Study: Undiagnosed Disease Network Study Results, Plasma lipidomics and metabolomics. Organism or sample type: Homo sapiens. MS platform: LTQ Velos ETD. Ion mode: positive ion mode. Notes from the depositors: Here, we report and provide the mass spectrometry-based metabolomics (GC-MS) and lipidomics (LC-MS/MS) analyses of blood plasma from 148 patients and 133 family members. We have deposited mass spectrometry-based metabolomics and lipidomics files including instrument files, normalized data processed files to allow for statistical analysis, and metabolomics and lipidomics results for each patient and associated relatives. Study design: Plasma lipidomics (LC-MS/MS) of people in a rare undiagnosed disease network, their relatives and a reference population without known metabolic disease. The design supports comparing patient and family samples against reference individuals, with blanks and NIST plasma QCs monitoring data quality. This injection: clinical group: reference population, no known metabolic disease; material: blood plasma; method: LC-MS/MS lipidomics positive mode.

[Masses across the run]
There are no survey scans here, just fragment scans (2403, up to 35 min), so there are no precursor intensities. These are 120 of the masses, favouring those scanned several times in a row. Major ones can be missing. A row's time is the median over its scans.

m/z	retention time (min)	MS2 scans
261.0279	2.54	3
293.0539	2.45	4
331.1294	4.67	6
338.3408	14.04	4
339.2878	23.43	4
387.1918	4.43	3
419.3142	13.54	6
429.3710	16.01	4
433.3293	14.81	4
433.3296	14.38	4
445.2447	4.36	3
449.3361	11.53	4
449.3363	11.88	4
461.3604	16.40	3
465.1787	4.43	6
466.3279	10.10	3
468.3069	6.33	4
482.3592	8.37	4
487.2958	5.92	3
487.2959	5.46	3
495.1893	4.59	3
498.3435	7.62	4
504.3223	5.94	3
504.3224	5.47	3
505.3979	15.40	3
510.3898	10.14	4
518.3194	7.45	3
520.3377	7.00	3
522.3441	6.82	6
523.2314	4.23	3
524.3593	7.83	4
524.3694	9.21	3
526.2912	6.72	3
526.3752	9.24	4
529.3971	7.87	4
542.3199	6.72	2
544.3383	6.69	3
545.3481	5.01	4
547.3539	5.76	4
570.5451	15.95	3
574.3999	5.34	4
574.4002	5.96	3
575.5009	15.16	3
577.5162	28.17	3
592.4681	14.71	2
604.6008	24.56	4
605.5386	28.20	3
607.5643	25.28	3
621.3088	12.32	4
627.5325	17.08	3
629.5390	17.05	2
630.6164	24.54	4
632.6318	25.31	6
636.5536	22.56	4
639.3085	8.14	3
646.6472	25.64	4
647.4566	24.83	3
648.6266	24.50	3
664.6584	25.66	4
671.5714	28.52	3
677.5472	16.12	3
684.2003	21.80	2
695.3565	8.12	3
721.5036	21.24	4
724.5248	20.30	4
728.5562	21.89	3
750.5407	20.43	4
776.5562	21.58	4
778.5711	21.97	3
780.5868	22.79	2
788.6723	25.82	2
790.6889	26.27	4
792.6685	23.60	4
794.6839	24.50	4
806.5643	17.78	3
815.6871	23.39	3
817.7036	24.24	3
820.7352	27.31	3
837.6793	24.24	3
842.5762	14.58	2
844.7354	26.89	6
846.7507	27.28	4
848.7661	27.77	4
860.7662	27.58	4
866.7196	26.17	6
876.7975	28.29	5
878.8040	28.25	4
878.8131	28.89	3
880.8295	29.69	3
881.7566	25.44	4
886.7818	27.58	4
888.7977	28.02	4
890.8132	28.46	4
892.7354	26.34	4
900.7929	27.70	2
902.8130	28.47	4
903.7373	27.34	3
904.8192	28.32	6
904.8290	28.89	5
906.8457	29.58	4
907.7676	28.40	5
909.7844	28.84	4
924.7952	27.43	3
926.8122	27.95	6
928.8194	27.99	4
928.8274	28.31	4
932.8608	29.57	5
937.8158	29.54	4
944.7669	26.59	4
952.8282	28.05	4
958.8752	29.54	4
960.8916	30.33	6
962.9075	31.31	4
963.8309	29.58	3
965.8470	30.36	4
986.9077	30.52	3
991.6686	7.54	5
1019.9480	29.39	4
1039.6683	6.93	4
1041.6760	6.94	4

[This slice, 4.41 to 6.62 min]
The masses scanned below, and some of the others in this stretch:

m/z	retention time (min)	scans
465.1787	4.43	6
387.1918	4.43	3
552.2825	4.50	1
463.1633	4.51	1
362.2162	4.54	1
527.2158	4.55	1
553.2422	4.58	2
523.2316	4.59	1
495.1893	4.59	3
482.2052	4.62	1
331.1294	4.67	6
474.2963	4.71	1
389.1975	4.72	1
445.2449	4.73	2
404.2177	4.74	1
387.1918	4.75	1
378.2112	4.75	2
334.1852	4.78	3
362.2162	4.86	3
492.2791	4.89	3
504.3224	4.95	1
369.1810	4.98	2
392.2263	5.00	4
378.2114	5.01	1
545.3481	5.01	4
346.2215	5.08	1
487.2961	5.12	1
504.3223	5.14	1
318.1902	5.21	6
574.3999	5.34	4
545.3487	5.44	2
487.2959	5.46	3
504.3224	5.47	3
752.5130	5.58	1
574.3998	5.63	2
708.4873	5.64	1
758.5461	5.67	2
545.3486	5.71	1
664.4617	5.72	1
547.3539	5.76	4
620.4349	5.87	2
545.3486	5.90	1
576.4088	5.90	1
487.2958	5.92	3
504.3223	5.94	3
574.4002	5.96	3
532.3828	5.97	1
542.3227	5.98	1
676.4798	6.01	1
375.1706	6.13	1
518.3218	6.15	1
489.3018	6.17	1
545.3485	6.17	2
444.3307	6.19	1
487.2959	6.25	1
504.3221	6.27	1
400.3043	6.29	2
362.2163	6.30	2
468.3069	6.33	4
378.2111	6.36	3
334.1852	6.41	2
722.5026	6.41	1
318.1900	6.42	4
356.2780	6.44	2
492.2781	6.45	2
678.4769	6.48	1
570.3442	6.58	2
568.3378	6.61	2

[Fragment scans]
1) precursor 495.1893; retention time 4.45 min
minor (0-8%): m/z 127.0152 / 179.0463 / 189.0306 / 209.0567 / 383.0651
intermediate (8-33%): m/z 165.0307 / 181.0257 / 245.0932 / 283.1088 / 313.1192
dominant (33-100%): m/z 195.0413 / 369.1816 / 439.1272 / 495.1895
Neutral losses: C4H8 to 439.1272. Tentative formulas, best first: C21H37O9P2+ 0.79. Top candidate: [M+H]+ of C21H36O9P2. Under C21H37O9P2+: assigned product ions: 439.1272 C17H29O9P2+, 383.0651 C13H21O9P2+, 369.1816 C19H30O5P+, 313.1192 C15H22O5P+, 283.1088 C14H20O4P+, 245.0932 C11H18O4P+, 195.0413 C6H12O5P+, 181.0257 C5H10O5P+, 179.0463 C6H12O4P+, 165.0307 C5H10O4P+, 127.0152 C2H8O4P+.

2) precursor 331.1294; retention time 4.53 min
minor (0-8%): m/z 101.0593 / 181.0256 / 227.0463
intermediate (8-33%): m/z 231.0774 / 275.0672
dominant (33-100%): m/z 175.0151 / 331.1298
Ion formula probably C15H24O6P+.
Assigned peaks:
- 101.0593 = C5H9O2+
- 175.0151 = C6H8O4P+
- 227.0463 = C10H12O4P+
- 231.0774 = C10H16O4P+
- 275.0672 = C11H16O6P+ (C4H8 lost)
- 331.1298 = precursor
Ranked candidates for C15H23O6P [M+H]+:
- CCCCOP(=O)(OCC1(CO)COC1)Oc1ccccc1 (in silico), p=0.15
- none of these, p=0.85

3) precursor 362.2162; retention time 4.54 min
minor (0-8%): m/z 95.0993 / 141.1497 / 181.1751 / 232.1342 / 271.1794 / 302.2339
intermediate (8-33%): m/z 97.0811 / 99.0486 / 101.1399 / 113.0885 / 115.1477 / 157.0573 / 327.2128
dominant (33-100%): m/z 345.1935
Composition C17H32NO7+; not identified further. This scan alone may not settle the call.

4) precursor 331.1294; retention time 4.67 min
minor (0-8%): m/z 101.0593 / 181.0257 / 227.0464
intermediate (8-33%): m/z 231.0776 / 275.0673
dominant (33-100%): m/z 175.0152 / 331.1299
Ion formula probably C15H24O6P+.
Assigned peaks:
- 101.0593 = C5H9O2+
- 175.0152 = C6H8O4P+
- 227.0464 = C10H12O4P+
- 231.0776 = C10H16O4P+
- 275.0673 = C11H16O6P+ (C4H8 lost)
- 331.1299 = precursor
Ranked candidates for C15H23O6P [M+H]+:
- CCCCOP(=O)(OCC1(CO)COC1)Oc1ccccc1 (in silico), p=0.15
- none of these, p=0.85

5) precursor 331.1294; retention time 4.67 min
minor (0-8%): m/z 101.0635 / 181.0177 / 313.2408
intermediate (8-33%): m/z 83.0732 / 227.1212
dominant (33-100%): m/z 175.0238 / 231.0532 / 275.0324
Ion formula probably C18H15N6O+. May be an in-source fragment.

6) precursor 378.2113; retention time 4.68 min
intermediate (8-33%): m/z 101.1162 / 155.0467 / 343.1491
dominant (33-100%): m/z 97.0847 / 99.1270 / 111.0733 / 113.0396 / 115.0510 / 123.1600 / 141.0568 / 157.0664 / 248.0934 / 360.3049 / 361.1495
Ion formula probably C17H32NO8+. This scan alone may not settle the call. Much of the strong signal is not assigned to this ion.

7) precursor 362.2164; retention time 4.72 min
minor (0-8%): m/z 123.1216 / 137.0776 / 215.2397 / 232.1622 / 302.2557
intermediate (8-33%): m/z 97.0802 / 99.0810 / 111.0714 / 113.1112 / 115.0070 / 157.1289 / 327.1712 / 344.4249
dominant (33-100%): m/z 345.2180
Ion formula probably C17H32NO7+. This scan alone may not settle the call.

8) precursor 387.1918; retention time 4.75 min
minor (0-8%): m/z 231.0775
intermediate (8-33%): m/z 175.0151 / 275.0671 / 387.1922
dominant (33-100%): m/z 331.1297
Neutral losses: C4H8 to 331.1297. Tentative formulas, best first: C19H32O6P+ 0.46.

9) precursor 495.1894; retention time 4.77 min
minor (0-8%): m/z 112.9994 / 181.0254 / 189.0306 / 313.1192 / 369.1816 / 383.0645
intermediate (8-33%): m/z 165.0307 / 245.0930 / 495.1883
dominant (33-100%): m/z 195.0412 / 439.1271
Neutral losses: C4H8 to 439.1271. Tentative formulas, best first: C21H37O9P2+ 0.55. Top candidate: [M+H]+ of C21H36O9P2. Under C21H37O9P2+: peaks explained: 439.1271 C17H29O9P2+, 369.1816 C19H30O5P+, 313.1192 C15H22O5P+, 245.0930 C11H18O4P+, 195.0412 C6H12O5P+, 189.0306 C7H10O4P+, 165.0307 C5H10O4P+.

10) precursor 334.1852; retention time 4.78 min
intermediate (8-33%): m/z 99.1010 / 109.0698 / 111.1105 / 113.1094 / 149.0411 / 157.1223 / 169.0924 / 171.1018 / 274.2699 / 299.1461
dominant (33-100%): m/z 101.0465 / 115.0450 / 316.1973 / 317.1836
Composition C15H28NO7+; not identified further. This scan alone may not settle the call.

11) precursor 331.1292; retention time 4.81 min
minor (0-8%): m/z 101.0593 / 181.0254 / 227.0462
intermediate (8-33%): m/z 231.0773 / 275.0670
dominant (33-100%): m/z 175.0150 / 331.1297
Ion formula probably C15H24O6P+.
Assigned peaks:
- 101.0593 = C5H9O2+
- 175.0150 = C6H8O4P+
- 227.0462 = C10H12O4P+
- 231.0773 = C10H16O4P+
- 275.0670 = C11H16O6P+ (C4H8 lost)
- 331.1297 = precursor
Ranked candidates for C15H23O6P [M+H]+:
- CCCCOP(=O)(OCC1(CO)COC1)Oc1ccccc1 (in silico), p=0.15
- none of these, p=0.85

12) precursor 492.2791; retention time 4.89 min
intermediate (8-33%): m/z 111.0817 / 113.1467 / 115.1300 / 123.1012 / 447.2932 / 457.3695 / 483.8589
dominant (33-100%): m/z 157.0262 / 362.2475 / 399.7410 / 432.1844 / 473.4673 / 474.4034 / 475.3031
No confident match or formula.

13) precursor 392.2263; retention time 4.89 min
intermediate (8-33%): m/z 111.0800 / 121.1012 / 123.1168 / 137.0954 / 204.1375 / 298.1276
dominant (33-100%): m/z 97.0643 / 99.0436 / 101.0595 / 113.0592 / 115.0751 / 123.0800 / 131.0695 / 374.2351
Ion formula probably C18H34NO8+. This scan alone may not settle the call.
Assigned peaks:
- 97.0643 = C6H9O+
- 99.0436 = C5H7O2+
- 101.0595 = C5H9O2+
- 111.0800 = C7H11O+
- 113.0592 = C6H9O2+
- 115.0751 = C6H11O2+
- 121.1012 = C9H13+
- 123.0800 = C8H11O+
- 123.1168 = C9H15+
- 131.0695 = C6H11O3+
- 137.0954 = C9H13O+
- 204.1375 = C13H18NO+

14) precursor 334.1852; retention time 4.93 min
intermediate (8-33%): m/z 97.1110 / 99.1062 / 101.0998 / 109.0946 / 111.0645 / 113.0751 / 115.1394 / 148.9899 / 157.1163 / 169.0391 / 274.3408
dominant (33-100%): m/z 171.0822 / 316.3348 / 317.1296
Ion formula probably C15H28NO7+. This scan alone may not settle the call. Much of the strong signal is not assigned to this ion.

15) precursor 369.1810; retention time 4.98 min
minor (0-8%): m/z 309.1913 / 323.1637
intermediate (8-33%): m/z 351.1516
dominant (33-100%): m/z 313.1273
Ion formula probably C21H25N2O4+. This scan alone may not settle the call. Much of the strong signal is not assigned to this ion.

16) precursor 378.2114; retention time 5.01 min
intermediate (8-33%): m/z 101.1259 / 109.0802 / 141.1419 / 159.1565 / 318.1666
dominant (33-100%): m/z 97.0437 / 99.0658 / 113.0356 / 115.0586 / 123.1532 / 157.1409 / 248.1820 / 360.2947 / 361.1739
Ion formula probably C17H32NO8+. This scan alone may not settle the call.

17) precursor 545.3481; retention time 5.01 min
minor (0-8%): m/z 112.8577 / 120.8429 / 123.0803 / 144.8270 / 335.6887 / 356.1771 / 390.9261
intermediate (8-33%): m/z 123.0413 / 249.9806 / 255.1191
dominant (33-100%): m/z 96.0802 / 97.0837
Small ions: 123.0803 C8H11O+, 96.0802 C6H10N+.

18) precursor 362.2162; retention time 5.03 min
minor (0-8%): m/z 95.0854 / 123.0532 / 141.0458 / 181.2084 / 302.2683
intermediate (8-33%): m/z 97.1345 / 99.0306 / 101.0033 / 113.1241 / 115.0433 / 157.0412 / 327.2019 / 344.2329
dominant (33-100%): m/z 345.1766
Composition C17H32NO7+; not identified further. This scan alone may not settle the call.

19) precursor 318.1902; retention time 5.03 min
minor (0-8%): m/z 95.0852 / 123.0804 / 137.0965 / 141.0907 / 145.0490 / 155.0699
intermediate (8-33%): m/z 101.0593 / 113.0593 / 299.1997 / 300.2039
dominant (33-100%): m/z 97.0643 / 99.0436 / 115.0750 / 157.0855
Ion C15H28NO6+, likely [M+NH4]+ of C15H24O6; structure open.
Assigned peaks:
- 95.0852 = C7H11+
- 97.0643 = C6H9O+
- 99.0436 = C5H7O2+
- 101.0593 = C5H9O2+
- 113.0593 = C6H9O2+
- 115.0750 = C6H11O2+
- 123.0804 = C8H11O+
- 137.0965 = C9H13O+
- 141.0907 = C8H13O2+
- 145.0490 = C6H9O4+
- 155.0699 = C8H11O3+
- 157.0855 = C8H13O3+
Ranked candidates for C15H24O6 [M+NH4]+:
- CC=COC1C(C2COC(C)(C)O2)OC2OC(C)(C)OC21, p=0.11
- none of these, p=0.89

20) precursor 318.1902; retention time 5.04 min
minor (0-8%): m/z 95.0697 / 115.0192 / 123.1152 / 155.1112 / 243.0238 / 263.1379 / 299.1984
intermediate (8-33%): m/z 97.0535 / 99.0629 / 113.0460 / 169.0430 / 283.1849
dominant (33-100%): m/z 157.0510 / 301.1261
Composition C15H28NO6+; not identified further. This scan alone may not settle the call. Much of the strong signal is not assigned to this ion.

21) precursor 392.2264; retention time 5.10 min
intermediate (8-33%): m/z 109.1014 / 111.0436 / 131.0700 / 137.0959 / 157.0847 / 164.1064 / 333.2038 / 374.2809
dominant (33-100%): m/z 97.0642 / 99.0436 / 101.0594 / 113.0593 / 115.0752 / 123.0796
Ion formula probably C18H34NO8+.
Assigned peaks:
- 97.0642 = C6H9O+
- 99.0436 = C5H7O2+
- 101.0594 = C5H9O2+
- 109.1014 = C8H13+
- 111.0436 = C6H7O2+
- 113.0593 = C6H9O2+
- 115.0752 = C6H11O2+
- 123.0796 = C8H11O+
- 131.0700 = C6H11O3+
- 137.0959 = C9H13O+
- 157.0847 = C8H13O3+
- 164.1064 = C10H14NO+

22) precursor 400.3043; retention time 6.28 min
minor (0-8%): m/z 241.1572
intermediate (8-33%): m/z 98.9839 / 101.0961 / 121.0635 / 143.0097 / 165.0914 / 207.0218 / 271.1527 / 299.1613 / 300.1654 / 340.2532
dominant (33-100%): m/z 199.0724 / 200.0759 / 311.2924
Ion formula probably C22H42NO5+. This scan alone may not settle the call.

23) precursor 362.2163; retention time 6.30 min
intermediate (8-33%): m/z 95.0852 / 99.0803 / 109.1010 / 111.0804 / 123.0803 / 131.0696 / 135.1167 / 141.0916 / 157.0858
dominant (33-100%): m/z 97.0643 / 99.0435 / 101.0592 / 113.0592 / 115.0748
Ion C17H32NO7+, likely [M+NH4]+ of C17H28O7; structure open.
Assigned peaks:
- 95.0852 = C7H11+
- 97.0643 = C6H9O+
- 99.0435 = C5H7O2+
- 99.0803 = C6H11O+
- 101.0592 = C5H9O2+
- 109.1010 = C8H13+
- 111.0804 = C7H11O+
- 113.0592 = C6H9O2+
- 115.0748 = C6H11O2+
- 123.0803 = C8H11O+
- 131.0696 = C6H11O3+
- 135.1167 = C10H15+
- 141.0916 = C8H13O2+
- 157.0858 = C8H13O3+

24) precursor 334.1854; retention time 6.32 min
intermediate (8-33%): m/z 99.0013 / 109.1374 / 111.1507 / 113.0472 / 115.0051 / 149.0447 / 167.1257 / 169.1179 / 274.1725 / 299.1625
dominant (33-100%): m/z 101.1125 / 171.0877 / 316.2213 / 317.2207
Ion formula probably C15H28NO7+. This scan alone may not settle the call.

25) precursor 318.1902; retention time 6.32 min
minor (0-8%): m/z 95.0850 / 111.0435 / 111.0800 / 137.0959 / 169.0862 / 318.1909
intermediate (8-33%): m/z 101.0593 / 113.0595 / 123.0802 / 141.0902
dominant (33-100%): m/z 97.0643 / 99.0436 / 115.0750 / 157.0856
Ion C15H28NO6+, likely [M+NH4]+ of C15H24O6; structure open.
Assigned peaks:
- 95.0850 = C7H11+
- 97.0643 = C6H9O+
- 99.0436 = C5H7O2+
- 101.0593 = C5H9O2+
- 111.0435 = C6H7O2+
- 111.0800 = C7H11O+
- 113.0595 = C6H9O2+
- 115.0750 = C6H11O2+
- 123.0802 = C8H11O+
- 137.0959 = C9H13O+
- 141.0902 = C8H13O2+
- 157.0856 = C8H13O3+
- 169.0862 = C9H13O3+
- 318.1909 = precursor
Ranked candidates for C15H24O6 [M+NH4]+:
- CC=COC1C(C2COC(C)(C)O2)OC2OC(C)(C)OC21, p=0.11
- none of these, p=0.89

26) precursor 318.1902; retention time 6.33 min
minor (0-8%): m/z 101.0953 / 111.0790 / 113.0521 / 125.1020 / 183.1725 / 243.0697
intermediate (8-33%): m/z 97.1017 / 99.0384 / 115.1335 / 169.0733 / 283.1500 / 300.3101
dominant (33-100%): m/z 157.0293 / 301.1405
Composition C15H28NO6+; not identified further. This scan alone may not settle the call. Much of the strong signal is not assigned to this ion.

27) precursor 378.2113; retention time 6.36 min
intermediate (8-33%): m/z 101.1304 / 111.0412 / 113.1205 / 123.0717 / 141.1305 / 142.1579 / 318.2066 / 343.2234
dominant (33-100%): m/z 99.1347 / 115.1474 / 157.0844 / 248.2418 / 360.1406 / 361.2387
Small ions: 115.1474 C8H19+.

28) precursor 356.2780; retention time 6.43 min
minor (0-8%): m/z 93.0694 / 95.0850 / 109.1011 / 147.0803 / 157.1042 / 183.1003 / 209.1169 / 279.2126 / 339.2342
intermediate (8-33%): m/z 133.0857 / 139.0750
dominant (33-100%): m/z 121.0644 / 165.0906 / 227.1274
Tentatively CC(C)(C)CC(C)(C)c1ccc(OCCOCCOCCO)cc1 (C20H34O4, [M+NH4]+). Class: Benzene and substituted derivatives.
Assigned peaks:
- 95.0850 = C7H11+
- 109.1011 = C8H13+
- 121.0644 = C8H9O+
- 139.0750 = C8H11O2+
- 165.0906 = C10H13O2+
- 227.1274 = C12H19O4+
Ranked candidates for C20H34O4 [M+NH4]+:
- CC(C)(C)CC(C)(C)c1ccc(OCCOCCOCCO)cc1, p=0.63
- CCCCCC(C)(C)c1ccc(OCCOCCOCCO)cc1, p=0.06
- none of these, p=0.31

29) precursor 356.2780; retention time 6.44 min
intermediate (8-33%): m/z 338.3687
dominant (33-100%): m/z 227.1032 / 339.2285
Ion formula probably C20H38NO4+. Much of the strong signal is not assigned to this ion.

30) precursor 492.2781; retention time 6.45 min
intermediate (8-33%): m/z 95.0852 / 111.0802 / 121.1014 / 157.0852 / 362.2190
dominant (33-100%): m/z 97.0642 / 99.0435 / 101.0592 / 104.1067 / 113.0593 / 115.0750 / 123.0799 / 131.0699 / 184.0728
Small ions: 157.0852 C8H13O3+, 131.0699 C6H11O3+, 123.0799 C8H11O+, 121.1014 C9H13+, 115.0750 C6H11O2+, 113.0593 C6H9O2+, 111.0802 C7H11O+, 104.1067 C5H14NO+, 101.0592 C5H9O2+, 99.0435 C5H7O2+, 97.0642 C6H9O+, 95.0852 C7H11+.

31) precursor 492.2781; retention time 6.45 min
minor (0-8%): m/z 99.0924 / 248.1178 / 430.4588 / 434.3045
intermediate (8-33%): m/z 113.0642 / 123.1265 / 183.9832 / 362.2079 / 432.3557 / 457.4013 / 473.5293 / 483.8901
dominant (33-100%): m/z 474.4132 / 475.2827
Composition C23H42NO10+; not identified further. This scan alone may not settle the call.

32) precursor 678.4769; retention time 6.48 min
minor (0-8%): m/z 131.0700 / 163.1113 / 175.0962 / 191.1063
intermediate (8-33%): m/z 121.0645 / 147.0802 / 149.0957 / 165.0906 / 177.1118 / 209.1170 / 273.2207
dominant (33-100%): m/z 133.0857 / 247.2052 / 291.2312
Tentatively CCCCCCCCCc1ccc(OCCOCCOCCOCCOCCOCCOCCOCCOCCOCCO)cc1 or a related isomer (C35H64O11, [M+NH4]+). Class: Phenol ethers.
Assigned peaks:
- 121.0645 = C8H9O+
- 131.0700 = C6H11O3+
- 133.0857 = C6H13O3+
- 147.0802 = C10H11O+
- 149.0957 = C10H13O+
- 163.1113 = C11H15O+
- 165.0906 = C10H13O2+
- 175.0962 = C8H15O4+
- 177.1118 = C8H17O4+
- 191.1063 = C12H15O2+
- 209.1170 = C12H17O3+
- 247.2052 = C17H27O+
- 273.2207 = C19H29O+
- 291.2312 = C19H31O2+
Ranked candidates for C35H64O11 [M+NH4]+:
- CCCCCCCCCc1ccc(OCCOCCOCCOCCOCCOCCOCCOCCOCCOCCO)cc1, p=0.34
- CC(C)CC(C)CC(C)c1ccc(OCCOCCOCCOCCOCCOCCOCCOCCOCCOCCO)cc1, p=0.06
- CCC(C)CCC(CC)c1ccc(OCCOCCOCCOCCOCCOCCOCCOCCOCCOCCO)cc1, p=0.06
- CCCCCCC(C)(C)c1ccc(OCCOCCOCCOCCOCCOCCOCCOCCOCCOCCO)cc1, p=0.04
- CC(C)CCCCCCc1ccc(OCCOCCOCCOCCOCCOCCOCCOCCOCCOCCO)cc1, p=0.03
- none of these, p=0.47

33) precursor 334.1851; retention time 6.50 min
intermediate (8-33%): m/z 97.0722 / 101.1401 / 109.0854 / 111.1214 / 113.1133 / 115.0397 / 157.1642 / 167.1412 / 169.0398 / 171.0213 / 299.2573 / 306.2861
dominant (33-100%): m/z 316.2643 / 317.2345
Ion formula probably C15H28NO7+. This scan alone may not settle the call.

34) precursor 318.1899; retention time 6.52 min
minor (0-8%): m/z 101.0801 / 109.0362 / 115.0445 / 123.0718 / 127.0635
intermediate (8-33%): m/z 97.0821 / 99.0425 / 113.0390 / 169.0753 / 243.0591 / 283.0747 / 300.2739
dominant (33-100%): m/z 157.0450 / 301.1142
Composition C15H28NO6+; not identified further. This scan alone may not settle the call. Much of the strong signal is not assigned to this ion.

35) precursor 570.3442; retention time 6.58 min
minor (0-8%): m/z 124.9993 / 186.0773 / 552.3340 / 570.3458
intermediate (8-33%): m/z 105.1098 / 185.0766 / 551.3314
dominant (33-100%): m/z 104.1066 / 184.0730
Likely the lipid LPC 22:6 (C30H50NO7P, [M+H]+). What was isolated is the M+2 isotope of that ion.

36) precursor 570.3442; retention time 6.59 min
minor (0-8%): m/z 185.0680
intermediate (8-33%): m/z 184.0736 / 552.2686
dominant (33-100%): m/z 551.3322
Ion formula probably C30H51NO7P+. What was isolated is the M+2 isotope of that ion.

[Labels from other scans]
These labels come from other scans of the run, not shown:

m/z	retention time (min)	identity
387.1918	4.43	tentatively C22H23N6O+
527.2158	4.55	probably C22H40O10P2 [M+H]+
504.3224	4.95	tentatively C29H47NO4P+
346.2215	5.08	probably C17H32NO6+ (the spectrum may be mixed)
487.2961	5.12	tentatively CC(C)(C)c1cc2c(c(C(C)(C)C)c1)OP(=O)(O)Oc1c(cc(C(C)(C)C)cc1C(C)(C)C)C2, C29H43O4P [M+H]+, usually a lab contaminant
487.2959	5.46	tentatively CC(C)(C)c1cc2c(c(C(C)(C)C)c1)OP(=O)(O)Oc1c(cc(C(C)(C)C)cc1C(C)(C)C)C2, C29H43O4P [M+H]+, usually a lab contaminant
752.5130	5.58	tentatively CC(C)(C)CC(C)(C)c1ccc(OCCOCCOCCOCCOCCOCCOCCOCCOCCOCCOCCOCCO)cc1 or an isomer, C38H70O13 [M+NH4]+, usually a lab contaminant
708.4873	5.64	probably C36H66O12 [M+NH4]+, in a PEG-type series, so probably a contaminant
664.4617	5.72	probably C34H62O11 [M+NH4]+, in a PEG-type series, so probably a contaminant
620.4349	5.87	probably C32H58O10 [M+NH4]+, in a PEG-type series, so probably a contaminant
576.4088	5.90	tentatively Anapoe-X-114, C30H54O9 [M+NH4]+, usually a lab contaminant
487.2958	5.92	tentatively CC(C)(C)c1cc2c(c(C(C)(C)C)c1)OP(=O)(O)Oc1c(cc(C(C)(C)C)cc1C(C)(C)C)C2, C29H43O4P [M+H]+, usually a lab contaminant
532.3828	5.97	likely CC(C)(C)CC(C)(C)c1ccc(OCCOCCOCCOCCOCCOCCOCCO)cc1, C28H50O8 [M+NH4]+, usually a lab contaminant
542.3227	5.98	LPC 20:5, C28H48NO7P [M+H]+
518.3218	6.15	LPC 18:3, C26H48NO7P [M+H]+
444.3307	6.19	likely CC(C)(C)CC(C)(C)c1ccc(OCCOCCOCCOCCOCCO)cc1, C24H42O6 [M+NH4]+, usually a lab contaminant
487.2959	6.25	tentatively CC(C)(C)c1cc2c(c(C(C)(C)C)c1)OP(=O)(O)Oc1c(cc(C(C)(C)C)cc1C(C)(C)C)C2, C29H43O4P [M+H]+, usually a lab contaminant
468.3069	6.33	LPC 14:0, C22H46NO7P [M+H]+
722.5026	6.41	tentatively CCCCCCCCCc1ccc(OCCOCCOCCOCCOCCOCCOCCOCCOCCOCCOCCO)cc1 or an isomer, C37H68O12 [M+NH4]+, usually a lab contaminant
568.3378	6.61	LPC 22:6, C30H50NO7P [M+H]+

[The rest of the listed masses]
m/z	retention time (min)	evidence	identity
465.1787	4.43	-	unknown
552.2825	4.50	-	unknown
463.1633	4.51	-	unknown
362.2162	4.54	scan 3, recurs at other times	probably C17H32NO7+ (perhaps background, or a peak's tail)
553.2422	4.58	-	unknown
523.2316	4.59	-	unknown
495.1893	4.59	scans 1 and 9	unknown
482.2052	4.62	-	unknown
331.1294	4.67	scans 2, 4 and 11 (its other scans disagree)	tentatively C15H24O6P+
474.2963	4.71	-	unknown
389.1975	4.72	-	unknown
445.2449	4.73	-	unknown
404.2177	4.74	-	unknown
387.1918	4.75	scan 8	unknown
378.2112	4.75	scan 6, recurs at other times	tentatively C17H32NO8+ (the spectrum may be mixed) (perhaps background, or a peak's tail)
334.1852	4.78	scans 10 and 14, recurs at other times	probably C15H28NO7+ (perhaps background, or a peak's tail)
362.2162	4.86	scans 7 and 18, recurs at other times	tentatively C17H32NO7+ (perhaps background, or a peak's tail)
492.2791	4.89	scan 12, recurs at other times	unknown (perhaps background, or a peak's tail)
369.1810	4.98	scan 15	tentatively C21H25N2O4+ (the spectrum may be mixed)
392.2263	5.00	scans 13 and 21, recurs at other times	tentatively C18H34NO8+ (perhaps background, or a peak's tail)
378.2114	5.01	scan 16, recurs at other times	tentatively C17H32NO8+ (perhaps background, or a peak's tail)
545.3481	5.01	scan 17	unknown
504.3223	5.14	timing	probably [M+NH4]+ of the molecule that gives 487.2961 (C29H43O4P), usually a lab contaminant
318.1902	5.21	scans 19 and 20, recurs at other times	probably C15H24O6 [M+NH4]+ (perhaps background, or a peak's tail)
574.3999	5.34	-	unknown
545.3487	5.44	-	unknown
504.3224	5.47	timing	probably [M+NH4]+ of the molecule that gives 487.2959 (C29H43O4P), usually a lab contaminant
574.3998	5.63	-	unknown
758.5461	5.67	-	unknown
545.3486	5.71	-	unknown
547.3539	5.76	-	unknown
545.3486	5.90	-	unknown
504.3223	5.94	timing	probably [M+NH4]+ of the molecule that gives 487.2958 (C29H43O4P), usually a lab contaminant
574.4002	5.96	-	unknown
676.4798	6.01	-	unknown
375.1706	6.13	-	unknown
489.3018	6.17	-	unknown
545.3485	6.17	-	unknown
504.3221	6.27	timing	probably [M+NH4]+ of the molecule that gives 487.2959 (C29H43O4P), usually a lab contaminant
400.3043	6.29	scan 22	tentatively C22H42NO5+
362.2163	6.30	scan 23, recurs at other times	probably C17H28O7 [M+NH4]+ (perhaps background, or a peak's tail)
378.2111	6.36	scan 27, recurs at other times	unknown (perhaps background, or a peak's tail)
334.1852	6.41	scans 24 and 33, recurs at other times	tentatively C15H28NO7+ (perhaps background, or a peak's tail)
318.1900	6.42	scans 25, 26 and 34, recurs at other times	probably C15H24O6 [M+NH4]+ (perhaps background, or a peak's tail)
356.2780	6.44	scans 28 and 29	tentatively CC(C)(C)CC(C)(C)c1ccc(OCCOCCOCCO)cc1, C20H34O4 [M+NH4]+, usually a lab contaminant
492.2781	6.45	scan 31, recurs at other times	probably C23H42NO10+ (perhaps background, or a peak's tail)
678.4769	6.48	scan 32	tentatively CCCCCCCCCc1ccc(OCCOCCOCCOCCOCCOCCOCCOCCOCCOCCO)cc1 or an isomer, C35H64O11 [M+NH4]+, usually a lab contaminant
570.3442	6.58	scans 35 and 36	perhaps an isotope peak of C30H51NO7P+

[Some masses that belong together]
- At 5.12 min, 2 masses probably come from one molecule, tentatively CC(C)(C)c1cc2c(c(C(C)(C)C)c1)OP(=O)(O)Oc1c(cc(C(C)(C)C)cc1C(C)(C)C)C2 (C29H43O4P), usually a lab contaminant: 487.2961 [M+H]+ and 504.3223 [M+NH4]+.
- At 5.46 min, 2 masses probably come from one molecule, tentatively CC(C)(C)c1cc2c(c(C(C)(C)C)c1)OP(=O)(O)Oc1c(cc(C(C)(C)C)cc1C(C)(C)C)C2 (C29H43O4P), usually a lab contaminant: 487.2959 [M+H]+ and 504.3224 [M+NH4]+.
- At 5.92 min, 2 masses probably come from one molecule, tentatively CC(C)(C)c1cc2c(c(C(C)(C)C)c1)OP(=O)(O)Oc1c(cc(C(C)(C)C)cc1C(C)(C)C)C2 (C29H43O4P), usually a lab contaminant: 487.2958 [M+H]+ and 504.3223 [M+NH4]+.
- At 6.25 min, 2 masses probably come from one molecule, tentatively CC(C)(C)c1cc2c(c(C(C)(C)C)c1)OP(=O)(O)Oc1c(cc(C(C)(C)C)cc1C(C)(C)C)C2 (C29H43O4P), usually a lab contaminant: 487.2959 [M+H]+ and 504.3221 [M+NH4]+.